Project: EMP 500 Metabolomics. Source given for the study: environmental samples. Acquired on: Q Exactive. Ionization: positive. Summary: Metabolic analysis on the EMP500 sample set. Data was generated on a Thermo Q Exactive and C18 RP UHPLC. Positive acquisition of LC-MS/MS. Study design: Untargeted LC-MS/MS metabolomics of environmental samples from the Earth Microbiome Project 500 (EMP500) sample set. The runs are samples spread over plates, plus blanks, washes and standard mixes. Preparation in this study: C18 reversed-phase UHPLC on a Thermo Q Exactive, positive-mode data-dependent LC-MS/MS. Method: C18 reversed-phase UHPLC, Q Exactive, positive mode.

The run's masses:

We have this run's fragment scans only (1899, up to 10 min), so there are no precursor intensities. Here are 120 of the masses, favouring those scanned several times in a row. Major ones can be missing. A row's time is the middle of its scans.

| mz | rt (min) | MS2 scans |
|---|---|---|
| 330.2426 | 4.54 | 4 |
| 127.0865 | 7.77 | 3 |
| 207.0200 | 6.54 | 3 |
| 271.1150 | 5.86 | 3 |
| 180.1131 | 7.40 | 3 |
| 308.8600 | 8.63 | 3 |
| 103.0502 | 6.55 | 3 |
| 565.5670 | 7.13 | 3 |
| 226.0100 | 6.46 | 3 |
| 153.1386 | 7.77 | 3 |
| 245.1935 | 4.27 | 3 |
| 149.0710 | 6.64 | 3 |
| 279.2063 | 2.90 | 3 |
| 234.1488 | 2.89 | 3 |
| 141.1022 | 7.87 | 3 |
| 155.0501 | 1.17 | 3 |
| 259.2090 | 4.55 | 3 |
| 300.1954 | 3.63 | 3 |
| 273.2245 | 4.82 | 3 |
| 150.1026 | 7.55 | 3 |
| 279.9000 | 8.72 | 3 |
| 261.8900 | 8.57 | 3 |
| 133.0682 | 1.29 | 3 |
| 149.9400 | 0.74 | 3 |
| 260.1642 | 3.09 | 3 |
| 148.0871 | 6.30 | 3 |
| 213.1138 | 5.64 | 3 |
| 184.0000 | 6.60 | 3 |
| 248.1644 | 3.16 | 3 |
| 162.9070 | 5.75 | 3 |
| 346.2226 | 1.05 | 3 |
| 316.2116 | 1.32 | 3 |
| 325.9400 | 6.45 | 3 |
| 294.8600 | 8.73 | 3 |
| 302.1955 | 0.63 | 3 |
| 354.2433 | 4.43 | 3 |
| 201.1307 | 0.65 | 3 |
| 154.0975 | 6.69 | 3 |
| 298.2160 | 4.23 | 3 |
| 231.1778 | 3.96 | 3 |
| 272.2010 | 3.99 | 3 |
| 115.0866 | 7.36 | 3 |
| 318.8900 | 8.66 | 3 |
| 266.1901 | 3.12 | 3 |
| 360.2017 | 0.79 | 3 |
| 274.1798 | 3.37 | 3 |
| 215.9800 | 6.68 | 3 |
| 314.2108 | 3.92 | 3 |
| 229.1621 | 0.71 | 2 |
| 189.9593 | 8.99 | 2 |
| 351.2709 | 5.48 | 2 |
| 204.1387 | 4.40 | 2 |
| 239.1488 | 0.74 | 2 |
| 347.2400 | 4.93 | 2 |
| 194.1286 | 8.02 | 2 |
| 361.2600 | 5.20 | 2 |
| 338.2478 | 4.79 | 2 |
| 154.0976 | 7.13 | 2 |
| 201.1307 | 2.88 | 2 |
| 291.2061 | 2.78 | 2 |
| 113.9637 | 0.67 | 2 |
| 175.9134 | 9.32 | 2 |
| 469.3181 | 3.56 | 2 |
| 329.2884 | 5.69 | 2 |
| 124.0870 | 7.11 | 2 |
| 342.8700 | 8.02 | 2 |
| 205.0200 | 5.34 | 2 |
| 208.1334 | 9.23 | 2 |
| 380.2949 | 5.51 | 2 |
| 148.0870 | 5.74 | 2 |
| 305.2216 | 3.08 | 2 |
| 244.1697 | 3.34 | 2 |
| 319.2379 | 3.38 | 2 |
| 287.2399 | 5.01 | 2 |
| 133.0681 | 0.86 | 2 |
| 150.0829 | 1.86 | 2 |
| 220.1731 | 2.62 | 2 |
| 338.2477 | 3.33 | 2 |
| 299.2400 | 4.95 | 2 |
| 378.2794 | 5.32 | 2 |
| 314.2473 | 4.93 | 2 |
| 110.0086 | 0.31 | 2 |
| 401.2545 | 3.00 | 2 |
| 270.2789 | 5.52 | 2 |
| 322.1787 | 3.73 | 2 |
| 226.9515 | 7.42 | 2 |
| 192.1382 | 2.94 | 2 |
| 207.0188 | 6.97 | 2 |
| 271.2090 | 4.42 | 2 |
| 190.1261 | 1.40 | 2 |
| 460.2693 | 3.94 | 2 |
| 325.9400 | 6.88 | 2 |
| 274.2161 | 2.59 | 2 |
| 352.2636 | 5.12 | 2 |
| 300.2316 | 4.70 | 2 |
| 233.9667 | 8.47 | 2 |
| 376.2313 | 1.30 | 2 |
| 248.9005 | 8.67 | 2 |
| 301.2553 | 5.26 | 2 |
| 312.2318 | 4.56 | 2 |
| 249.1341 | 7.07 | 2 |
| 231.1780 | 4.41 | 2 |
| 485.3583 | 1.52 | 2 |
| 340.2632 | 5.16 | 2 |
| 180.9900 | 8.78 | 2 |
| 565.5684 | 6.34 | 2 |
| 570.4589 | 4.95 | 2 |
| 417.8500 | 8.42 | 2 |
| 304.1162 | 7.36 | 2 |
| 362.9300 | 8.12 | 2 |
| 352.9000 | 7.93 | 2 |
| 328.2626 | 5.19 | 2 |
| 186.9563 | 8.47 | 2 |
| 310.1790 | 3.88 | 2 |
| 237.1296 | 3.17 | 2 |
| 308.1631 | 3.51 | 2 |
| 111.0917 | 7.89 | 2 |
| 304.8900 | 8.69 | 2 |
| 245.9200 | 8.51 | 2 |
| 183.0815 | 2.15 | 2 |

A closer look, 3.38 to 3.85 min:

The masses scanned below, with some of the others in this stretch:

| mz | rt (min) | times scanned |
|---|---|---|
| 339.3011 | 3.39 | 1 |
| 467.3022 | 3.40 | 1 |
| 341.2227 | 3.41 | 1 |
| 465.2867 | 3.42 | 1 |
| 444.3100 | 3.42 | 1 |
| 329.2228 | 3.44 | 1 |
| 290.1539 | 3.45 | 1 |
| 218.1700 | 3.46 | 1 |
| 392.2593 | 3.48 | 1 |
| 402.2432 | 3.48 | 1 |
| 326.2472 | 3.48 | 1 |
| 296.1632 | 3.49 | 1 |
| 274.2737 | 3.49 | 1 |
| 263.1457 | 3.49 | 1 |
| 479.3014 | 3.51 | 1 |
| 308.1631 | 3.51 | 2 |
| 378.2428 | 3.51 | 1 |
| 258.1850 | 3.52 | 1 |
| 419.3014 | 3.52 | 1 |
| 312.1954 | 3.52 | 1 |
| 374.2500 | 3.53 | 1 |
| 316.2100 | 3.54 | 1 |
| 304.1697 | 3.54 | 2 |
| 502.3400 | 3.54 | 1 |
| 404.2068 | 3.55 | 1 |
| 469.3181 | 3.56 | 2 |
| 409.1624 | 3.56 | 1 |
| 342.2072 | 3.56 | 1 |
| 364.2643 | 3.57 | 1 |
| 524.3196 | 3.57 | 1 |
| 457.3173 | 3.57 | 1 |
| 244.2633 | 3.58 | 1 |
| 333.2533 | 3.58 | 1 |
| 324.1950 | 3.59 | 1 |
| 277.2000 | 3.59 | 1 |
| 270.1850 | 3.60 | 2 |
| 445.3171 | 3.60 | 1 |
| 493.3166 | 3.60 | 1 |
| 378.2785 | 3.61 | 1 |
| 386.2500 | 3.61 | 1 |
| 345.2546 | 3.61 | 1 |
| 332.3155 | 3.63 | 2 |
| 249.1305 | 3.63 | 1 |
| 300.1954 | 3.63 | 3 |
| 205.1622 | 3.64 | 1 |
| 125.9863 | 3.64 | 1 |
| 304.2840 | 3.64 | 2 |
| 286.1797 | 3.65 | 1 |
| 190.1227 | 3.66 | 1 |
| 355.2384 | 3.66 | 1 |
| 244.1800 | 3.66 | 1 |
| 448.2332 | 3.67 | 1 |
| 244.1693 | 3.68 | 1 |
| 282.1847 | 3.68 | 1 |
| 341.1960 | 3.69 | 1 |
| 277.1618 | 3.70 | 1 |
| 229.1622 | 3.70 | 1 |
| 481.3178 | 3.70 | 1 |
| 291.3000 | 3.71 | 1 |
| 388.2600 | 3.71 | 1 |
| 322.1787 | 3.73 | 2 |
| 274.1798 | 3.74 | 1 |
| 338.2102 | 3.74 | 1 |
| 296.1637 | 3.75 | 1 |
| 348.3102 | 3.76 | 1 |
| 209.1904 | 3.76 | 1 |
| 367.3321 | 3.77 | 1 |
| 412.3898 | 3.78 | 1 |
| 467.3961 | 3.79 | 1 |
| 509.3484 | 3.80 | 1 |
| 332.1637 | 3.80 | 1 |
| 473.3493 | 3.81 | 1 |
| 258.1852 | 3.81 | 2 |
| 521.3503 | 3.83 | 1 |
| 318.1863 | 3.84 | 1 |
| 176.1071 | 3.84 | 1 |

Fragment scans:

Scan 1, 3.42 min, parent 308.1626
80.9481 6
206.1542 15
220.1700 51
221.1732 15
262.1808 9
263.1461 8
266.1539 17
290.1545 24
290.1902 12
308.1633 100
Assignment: Neutral losses: C2H2O to 266.1539. Formula candidates: C20H22NO2+ 0.65. Top candidate: [M+H]+ of C20H21NO2. If C20H22NO2+: peaks explained: 290.1545 C20H20NO+, 266.1539 C18H20NO+.

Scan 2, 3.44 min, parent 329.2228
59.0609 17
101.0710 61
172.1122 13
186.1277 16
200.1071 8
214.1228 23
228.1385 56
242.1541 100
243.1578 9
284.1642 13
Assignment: Ion formula C20H29N2O2+; adduct and structure open.
Annotated peaks: 59.0609 C2H7N2+; 101.0710 C4H9N2O+; 172.1122 C12H14N+; 186.1277 C13H16N+; 200.1071 C13H14NO+; 214.1228 C14H16NO+; 228.1385 C15H18NO+; 242.1541 C16H20NO+ (C4H9NO lost); 284.1642 C18H22NO2+ (C2H7N lost)

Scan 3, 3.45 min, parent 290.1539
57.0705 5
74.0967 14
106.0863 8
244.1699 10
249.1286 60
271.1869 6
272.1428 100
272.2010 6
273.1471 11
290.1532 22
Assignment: Neutral losses: H2O to 272.1428. Formula candidates: C20H20NO+ 0.84; C12H24N3O3S+ 0.13. Top candidate: [M+H]+ of C20H19NO. If C20H20NO+: fragment formulas: 272.1428 C20H18N+, 249.1286 C18H17O+, 74.0967 C4H12N+, 57.0705 C4H9+.

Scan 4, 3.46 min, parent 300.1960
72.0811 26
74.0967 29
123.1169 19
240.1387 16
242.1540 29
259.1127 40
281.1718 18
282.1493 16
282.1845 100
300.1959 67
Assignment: Best ion formula, uncertain: C19H26NO2+.
Annotated peaks: 72.0811 C4H10N+; 74.0967 C4H12N+; 123.1169 C9H15+; 240.1387 C16H18NO+ (C3H8O lost); 242.1540 C16H20NO+ (C3H6O lost); 282.1845 C19H24NO+ (H2O lost); 300.1959 C19H26NO2+ precursor

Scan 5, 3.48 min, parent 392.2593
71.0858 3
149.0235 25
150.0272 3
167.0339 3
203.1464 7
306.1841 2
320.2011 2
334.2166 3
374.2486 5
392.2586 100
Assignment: Neutral losses: H2O to 374.2486. Low-mass fragments fit 71.0858 C5H11+. Formula candidates: C18H38N3O4S+ 0.17.

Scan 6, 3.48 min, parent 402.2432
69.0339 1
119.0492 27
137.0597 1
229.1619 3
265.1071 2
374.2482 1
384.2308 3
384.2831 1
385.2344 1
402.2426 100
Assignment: Neutral losses: H2O to 384.2308. Formula candidates: C19H36N3O4S+ 0.31.

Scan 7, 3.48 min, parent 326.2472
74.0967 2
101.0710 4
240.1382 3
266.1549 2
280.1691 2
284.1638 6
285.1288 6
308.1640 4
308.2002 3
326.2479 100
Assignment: Ion formula C22H32NO+; adduct and structure open. This scan alone may not settle the call.

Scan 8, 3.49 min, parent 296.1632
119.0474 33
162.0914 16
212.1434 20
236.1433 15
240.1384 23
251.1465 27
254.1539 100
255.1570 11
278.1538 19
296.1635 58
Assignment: Ion C17H23NNaO2+, likely [M+Na]+ of C17H23NO2; structure open. This ion alone may not settle the call.
Annotated peaks: 119.0474 C6H8NaO+; 162.0914 C10H12NO+; 212.1434 C15H18N+ (C2H5NaO2 lost); 236.1433 C17H18N+; 240.1384 C16H18NO+; 254.1539 C17H20NO+; 278.1538 C17H21NNaO+ (H2O lost); 296.1635 C17H23NNaO2+ precursor

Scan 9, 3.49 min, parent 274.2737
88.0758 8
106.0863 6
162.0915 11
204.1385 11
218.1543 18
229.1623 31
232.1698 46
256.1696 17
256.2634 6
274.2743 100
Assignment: Ion C16H36NO2+, likely [M+NH4]+ of C16H32O2; structure open. Some main peaks are unassigned, so the spectrum may be mixed.

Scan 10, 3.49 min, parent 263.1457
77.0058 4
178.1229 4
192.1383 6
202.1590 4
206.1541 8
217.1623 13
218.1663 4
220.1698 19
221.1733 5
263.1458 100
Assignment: No confident match or formula.

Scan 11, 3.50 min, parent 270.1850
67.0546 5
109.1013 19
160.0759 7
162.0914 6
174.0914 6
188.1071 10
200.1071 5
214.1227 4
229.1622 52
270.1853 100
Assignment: Best ion formula, uncertain: C18H24NO+.

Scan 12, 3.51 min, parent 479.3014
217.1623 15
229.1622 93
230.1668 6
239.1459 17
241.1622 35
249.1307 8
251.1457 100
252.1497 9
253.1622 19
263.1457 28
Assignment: Formula candidates: C24H47O7S+ 0.16.

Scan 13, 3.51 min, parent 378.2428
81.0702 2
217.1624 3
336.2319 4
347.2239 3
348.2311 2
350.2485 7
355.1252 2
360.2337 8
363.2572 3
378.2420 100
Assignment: Best ion formula, uncertain: C25H32NO2+.
Annotated peaks: 81.0702 C6H9+; 336.2319 C23H30NO+ (C2H2O lost); 347.2239 C24H29NO+•; 348.2311 C24H30NO+ (CH2O lost); 350.2485 C24H32NO+ (CO lost); 360.2337 C25H30NO+ (H2O lost); 378.2420 C25H32NO2+ precursor

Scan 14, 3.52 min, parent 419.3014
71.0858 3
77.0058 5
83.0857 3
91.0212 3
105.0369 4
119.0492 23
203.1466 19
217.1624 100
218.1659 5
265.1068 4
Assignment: Formula candidates: C23H47O2S2+ 0.16.

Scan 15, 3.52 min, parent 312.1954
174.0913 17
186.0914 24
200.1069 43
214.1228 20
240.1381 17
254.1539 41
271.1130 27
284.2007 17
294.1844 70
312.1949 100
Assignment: Best formula C20H25NO2 as [M+H]+; not identified further.
Annotated peaks: 174.0913 C11H12NO+; 186.0914 C12H12NO+; 200.1069 C13H14NO+; 214.1228 C14H16NO+ (C6H10O lost); 240.1381 C16H18NO+ (C4H8O lost); 254.1539 C17H20NO+ (C3H6O lost); 284.2007 C19H26NO+ (CO lost); 294.1844 C20H24NO+ (H2O lost); 312.1949 C20H26NO2+ precursor

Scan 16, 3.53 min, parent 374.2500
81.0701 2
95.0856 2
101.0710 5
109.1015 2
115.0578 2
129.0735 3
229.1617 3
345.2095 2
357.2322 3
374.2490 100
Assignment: Best ion formula, uncertain: C23H36NOS+.
Annotated peaks: 81.0701 C6H9+; 95.0856 C7H11+; 109.1015 C8H13+; 115.0578 C6H11S+; 129.0735 C7H13S+; 229.1617 C13H25OS+; 374.2490 C23H36NOS+ precursor
Candidates for C23H35NOS [M+H]+, with the chance of each: Curacin A, C=CCC(CCC(C)=CC=CCCC=CC1CSC(C2CC2C)=N1)OC (50%); not listed (50%)

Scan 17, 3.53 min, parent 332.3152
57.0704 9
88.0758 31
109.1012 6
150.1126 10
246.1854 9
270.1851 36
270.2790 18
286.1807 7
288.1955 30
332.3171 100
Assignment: Best ion formula, uncertain: C19H42NO3+.

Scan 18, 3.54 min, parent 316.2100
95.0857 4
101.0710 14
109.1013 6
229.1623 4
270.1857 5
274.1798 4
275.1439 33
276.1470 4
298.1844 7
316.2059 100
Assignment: Low-mass fragments fit 109.1013 C8H13+, 101.0710 C4H9N2O+, 95.0857 C7H11+.

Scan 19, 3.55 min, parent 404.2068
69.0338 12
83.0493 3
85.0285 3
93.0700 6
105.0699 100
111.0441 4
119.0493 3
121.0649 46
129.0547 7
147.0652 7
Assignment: Ion C22H30NO6+, likely [M+NH4]+ of C22H26O6; structure open.
Annotated peaks: 69.0338 C4H5O+; 93.0700 C7H9+; 105.0699 C8H9+; 121.0649 C8H9O+; 129.0547 C6H9O3+; 147.0652 C6H11O4+
Candidates for C22H26O6 [M+NH4]+, with the chance of each: Cc1ccc(C2OC3COC(c4ccc(C)cc4)OC3C(C(O)CO)O2)cc1 (47%); Cc1ccc(C2OCC(C(O)C(O)C3COC(c4ccc(C)cc4)O3)O2)cc1 (9%); Cc1ccccc1C1OC2COC(c3ccccc3C)OC2C(C(O)CO)O1 (4%); Cc1ccc(C2OCC(C3OC(c4ccc(C)cc4)OC3C(O)CO)O2)cc1 (3%); not listed (37%)

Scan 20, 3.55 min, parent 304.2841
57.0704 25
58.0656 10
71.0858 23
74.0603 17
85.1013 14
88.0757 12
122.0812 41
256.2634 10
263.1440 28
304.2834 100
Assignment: Ion C17H38NO3+, likely [M+H]+ of C17H37NO3; structure open.
Annotated peaks: 57.0704 C4H9+; 58.0656 C3H8N+; 71.0858 C5H11+; 74.0603 C3H8NO+; 85.1013 C6H13+; 88.0757 C4H10NO+; 122.0812 C4H12NO3+; 256.2634 C16H34NO+ (CH4O2 lost); 304.2834 C17H38NO3+ precursor
Candidates for C17H37NO3 [M+H]+, with the chance of each: N,N-bis(2-hydroxyethyl)tridecan-1-amine oxide, CCCCCCCCCCCCC[N+]([O-])(CCO)CCO (49%); not listed (51%)

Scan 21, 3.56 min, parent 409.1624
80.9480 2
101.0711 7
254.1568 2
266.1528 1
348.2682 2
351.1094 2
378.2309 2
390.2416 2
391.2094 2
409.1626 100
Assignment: Appears at about the same time as scan 19, and the two masses fit one molecule, C22H26O6, as [M+NH4]+ there and [M+Na]+ here. That would make the ion C22H26NaO6+.

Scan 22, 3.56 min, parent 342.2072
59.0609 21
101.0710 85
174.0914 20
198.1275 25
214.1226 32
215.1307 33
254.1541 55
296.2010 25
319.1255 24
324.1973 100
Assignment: Ion formula C21H28NO3+; adduct and structure open.
Annotated peaks: 174.0914 C11H12NO+; 198.1275 C14H16N+; 214.1226 C14H16NO+; 215.1307 C14H17NO+•; 254.1541 C17H20NO+ (C4H8O2 lost); 296.2010 C20H26NO+ (CH2O2 lost); 324.1973 C21H26NO2+ (H2O lost)

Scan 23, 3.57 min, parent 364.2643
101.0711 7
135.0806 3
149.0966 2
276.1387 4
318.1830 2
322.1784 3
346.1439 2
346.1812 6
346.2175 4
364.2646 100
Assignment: Best ion formula, uncertain: C25H34NO+. This scan alone may not settle the call.

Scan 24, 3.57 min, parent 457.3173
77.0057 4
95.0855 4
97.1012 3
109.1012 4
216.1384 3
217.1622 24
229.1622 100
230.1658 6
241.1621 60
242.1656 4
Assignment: Best ion formula, uncertain: C26H49O2S2+. This ion alone may not settle the call.
Annotated peaks: 109.1012 C8H13+; 217.1622 C12H25OS+; 229.1622 C13H25OS+; 241.1621 C14H25OS+

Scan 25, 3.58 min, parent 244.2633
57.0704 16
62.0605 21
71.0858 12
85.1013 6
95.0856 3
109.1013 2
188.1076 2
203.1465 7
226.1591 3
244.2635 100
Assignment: Ion C15H34NO+, likely [M+H]+ of C15H33NO; structure open.
Annotated peaks: 57.0704 C4H9+; 62.0605 C2H8NO+; 71.0858 C5H11+; 85.1013 C6H13+; 95.0856 C7H11+; 109.1013 C8H13+; 244.2635 C15H34NO+ precursor
Candidates for C15H33NO [M+H]+, with the chance of each: 2-(tridecan-2-ylamino)ethanol, CCCCCCCCCCCC(C)NCCO (14%); not listed (86%)

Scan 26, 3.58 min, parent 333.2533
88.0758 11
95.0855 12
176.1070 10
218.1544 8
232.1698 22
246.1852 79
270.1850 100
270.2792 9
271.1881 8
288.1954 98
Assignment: Neutral losses: C2H7N to 288.1954. Low-mass fragments fit 95.0855 C7H11+, 88.0758 C4H10NO+. Formula candidates: C20H33N2O2+ 0.38.

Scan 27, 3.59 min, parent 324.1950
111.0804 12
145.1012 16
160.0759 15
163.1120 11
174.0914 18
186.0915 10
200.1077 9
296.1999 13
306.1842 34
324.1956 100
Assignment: Ion formula C21H26NO2+; adduct and structure open.
Annotated peaks: 111.0804 C7H11O+; 145.1012 C11H13+; 160.0759 C10H10NO+; 163.1120 C11H15O+; 174.0914 C11H12NO+; 186.0915 C12H12NO+; 200.1077 C13H14NO+; 296.1999 C20H26NO+ (CO lost); 306.1842 C21H24NO+ (H2O lost); 324.1956 C21H26NO2+ precursor

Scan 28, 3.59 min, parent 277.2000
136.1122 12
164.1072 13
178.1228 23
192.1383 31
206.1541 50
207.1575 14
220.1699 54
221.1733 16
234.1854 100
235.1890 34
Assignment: Best ion formula, uncertain: C14H29O5+. This scan alone may not settle the call. Some main peaks are unassigned, so the spectrum may be mixed.

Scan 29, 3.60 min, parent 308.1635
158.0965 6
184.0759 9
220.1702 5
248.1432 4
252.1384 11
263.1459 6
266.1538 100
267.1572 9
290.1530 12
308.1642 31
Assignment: Best ion formula, uncertain: C18H23NNaO2+. This ion alone may not settle the call.
Annotated peaks: 158.0965 C11H12N+; 184.0759 C12H10NO+; 220.1702 C14H22NO+ (C4HNaO lost); 252.1384 C17H18NO+; 290.1530 C18H21NNaO+ (H2O lost); 308.1642 C18H23NNaO2+ precursor

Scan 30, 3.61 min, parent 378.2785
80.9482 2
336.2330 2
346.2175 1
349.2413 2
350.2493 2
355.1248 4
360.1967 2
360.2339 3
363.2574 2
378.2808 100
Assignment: Neutral losses: C2H4 to 350.2493, C3H6 to 336.2330.

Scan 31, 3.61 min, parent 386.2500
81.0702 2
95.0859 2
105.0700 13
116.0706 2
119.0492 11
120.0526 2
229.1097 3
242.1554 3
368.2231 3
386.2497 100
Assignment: Low-mass fragments fit 116.0706 C5H10NO2+, 105.0700 C8H9+, 95.0859 C7H11+, 81.0702 C6H9+.

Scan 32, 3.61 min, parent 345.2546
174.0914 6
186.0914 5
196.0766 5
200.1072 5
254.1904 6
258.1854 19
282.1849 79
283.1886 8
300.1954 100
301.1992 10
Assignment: Best ion formula, uncertain: C21H33N2O2+.
Annotated peaks: 174.0914 C11H12NO+; 186.0914 C12H12NO+; 200.1072 C13H14NO+; 254.1904 C18H24N+ (C3H9NO2 lost); 258.1854 C17H24NO+ (C4H9NO lost); 282.1849 C19H24NO+; 300.1954 C19H26NO2+ (C2H7N lost)

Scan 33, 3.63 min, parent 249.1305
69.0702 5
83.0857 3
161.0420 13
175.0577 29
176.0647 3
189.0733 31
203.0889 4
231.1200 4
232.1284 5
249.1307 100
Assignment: Ion formula C15H21OS+; adduct and structure open.
Annotated peaks: 69.0702 C5H9+; 83.0857 C6H11+; 161.0420 C10H9S+ (C5H12O lost); 175.0577 C11H11S+ (C4H10O lost); 189.0733 C12H13S+ (C3H8O lost); 203.0889 C13H15S+ (C2H6O lost); 231.1200 C15H19S+ (H2O lost); 232.1284 C15H20S+•; 249.1307 C15H21OS+ precursor

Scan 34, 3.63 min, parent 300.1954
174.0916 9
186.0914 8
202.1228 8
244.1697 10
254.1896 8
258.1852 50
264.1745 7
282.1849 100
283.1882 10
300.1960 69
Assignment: Best ion formula, uncertain: C19H26NO2+.
Annotated peaks: 174.0916 C11H12NO+; 186.0914 C12H12NO+; 202.1228 C13H16NO+ (C6H10O lost); 244.1697 C16H22NO+ (C3H4O lost); 254.1896 C18H24N+ (CH2O2 lost); 258.1852 C17H24NO+ (C2H2O lost); 264.1745 C19H22N+ (2 H2O lost); 282.1849 C19H24NO+ (H2O lost); 300.1960 C19H26NO2+ precursor

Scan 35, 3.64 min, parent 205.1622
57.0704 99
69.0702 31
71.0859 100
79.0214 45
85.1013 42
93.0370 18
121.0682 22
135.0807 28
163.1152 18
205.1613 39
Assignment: Ion C11H25OS+, likely [M+H]+ of C11H24OS; structure open.
Annotated peaks: 57.0704 C4H9+; 69.0702 C5H9+; 71.0859 C5H11+; 79.0214 C2H7OS+; 85.1013 C6H13+; 93.0370 C3H9OS+; 121.0682 C5H13OS+ (C6H12 lost); 163.1152 C8H19OS+ (C3H6 lost); 205.1613 C11H25OS+ precursor

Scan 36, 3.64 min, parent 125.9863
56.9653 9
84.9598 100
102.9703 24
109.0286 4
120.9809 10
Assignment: Probably not a sample metabolite as such: calcium adduct ion, CaC3H4NO2+.

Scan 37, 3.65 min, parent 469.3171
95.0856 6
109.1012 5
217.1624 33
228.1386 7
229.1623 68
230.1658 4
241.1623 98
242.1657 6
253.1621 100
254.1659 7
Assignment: Low-mass fragments fit 109.1012 C8H13+, 95.0856 C7H11+.

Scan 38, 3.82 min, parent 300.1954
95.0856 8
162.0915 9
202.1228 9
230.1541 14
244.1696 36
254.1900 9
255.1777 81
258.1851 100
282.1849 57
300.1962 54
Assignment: Ion C19H26NO2+, likely [M+H]+ of C19H25NO2; structure open.
Annotated peaks: 95.0856 C7H11+; 162.0915 C10H12NO+; 202.1228 C13H16NO+ (C6H10O lost); 230.1541 C15H20NO+ (C4H6O lost); 244.1696 C16H22NO+ (C3H4O lost); 254.1900 C18H24N+ (CH2O2 lost); 258.1851 C17H24NO+ (C2H2O lost); 282.1849 C19H24NO+ (H2O lost); 300.1962 C19H26NO2+ precursor

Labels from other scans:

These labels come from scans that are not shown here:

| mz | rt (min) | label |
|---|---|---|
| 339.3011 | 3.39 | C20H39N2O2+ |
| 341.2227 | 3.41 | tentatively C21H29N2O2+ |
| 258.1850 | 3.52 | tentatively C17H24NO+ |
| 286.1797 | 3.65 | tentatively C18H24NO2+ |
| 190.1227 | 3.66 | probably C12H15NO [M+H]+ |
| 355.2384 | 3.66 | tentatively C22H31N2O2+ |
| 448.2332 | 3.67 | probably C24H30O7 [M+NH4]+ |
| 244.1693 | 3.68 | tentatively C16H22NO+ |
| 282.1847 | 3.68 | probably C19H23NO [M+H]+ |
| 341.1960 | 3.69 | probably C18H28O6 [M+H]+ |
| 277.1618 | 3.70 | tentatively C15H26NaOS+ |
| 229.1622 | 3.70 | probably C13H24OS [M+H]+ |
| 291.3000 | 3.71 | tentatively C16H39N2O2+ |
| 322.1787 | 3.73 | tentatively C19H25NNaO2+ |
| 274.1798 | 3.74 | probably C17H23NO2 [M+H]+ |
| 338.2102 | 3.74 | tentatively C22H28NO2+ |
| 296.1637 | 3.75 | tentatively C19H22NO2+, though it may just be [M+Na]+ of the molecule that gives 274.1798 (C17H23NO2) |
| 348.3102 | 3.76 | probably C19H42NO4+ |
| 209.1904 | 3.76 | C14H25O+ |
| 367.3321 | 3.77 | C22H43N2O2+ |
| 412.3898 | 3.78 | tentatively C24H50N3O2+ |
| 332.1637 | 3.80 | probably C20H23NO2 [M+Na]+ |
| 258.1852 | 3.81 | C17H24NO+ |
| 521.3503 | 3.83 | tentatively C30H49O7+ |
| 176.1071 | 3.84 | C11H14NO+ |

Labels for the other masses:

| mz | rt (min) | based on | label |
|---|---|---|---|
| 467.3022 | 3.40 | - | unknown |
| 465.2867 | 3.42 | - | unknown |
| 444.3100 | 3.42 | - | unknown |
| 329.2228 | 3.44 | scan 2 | C20H29N2O2+ |
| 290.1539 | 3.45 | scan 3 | unknown |
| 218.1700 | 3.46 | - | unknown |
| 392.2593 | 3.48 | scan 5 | unknown |
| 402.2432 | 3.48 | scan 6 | unknown |
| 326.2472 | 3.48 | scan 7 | probably C22H32NO+ |
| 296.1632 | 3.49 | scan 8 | probably C17H23NO2 [M+Na]+ |
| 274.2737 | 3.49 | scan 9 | probably C16H32O2 [M+NH4]+ (the spectrum may be mixed) |
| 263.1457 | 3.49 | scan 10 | unknown |
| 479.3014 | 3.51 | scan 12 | unknown |
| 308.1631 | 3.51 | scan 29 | tentatively C18H23NNaO2+ |
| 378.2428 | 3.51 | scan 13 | tentatively C25H32NO2+ |
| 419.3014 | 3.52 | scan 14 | unknown |
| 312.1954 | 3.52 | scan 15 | probably C20H25NO2 [M+H]+ |
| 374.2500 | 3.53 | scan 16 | tentatively C23H36NOS+ |
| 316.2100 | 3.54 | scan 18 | unknown |
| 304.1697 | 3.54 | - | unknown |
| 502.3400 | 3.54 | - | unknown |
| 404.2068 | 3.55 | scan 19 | probably C22H26O6 [M+NH4]+ |
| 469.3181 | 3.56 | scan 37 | unknown |
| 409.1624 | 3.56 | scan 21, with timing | probably [M+Na]+ of the molecule that gives 404.2068 (C22H26O6) |
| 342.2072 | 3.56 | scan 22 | C21H28NO3+ |
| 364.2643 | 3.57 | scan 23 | tentatively C25H34NO+ |
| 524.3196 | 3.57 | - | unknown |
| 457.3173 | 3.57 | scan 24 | tentatively C26H49O2S2+ |
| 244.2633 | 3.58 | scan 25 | probably C15H33NO [M+H]+ |
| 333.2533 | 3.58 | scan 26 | unknown |
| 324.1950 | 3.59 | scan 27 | C21H26NO2+ |
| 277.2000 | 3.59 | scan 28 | tentatively C14H29O5+ (the spectrum may be mixed) |
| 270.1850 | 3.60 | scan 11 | tentatively C18H24NO+ |
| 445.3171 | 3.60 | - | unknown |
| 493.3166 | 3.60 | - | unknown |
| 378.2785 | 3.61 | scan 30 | unknown |
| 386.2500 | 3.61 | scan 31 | unknown |
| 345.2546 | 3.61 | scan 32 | tentatively C21H33N2O2+ |
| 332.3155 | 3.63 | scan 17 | tentatively C19H42NO3+ |
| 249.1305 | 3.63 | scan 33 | C15H21OS+ |
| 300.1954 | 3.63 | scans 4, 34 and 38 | probably C19H25NO2 [M+H]+ |
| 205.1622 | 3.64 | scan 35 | probably C11H24OS [M+H]+ |
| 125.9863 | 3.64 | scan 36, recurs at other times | probably a calcium adduct ion (perhaps background, or a peak's tail) |
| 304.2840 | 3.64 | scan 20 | probably C17H37NO3 [M+H]+ |
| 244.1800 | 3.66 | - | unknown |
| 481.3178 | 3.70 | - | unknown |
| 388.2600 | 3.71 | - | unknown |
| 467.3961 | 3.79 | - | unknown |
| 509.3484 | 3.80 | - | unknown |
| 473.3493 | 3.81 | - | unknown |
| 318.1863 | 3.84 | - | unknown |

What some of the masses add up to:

- At 3.55 min, 2 masses probably come from one molecule, C22H26O6: 404.2068 [M+NH4]+ and 409.1624 [M+Na]+.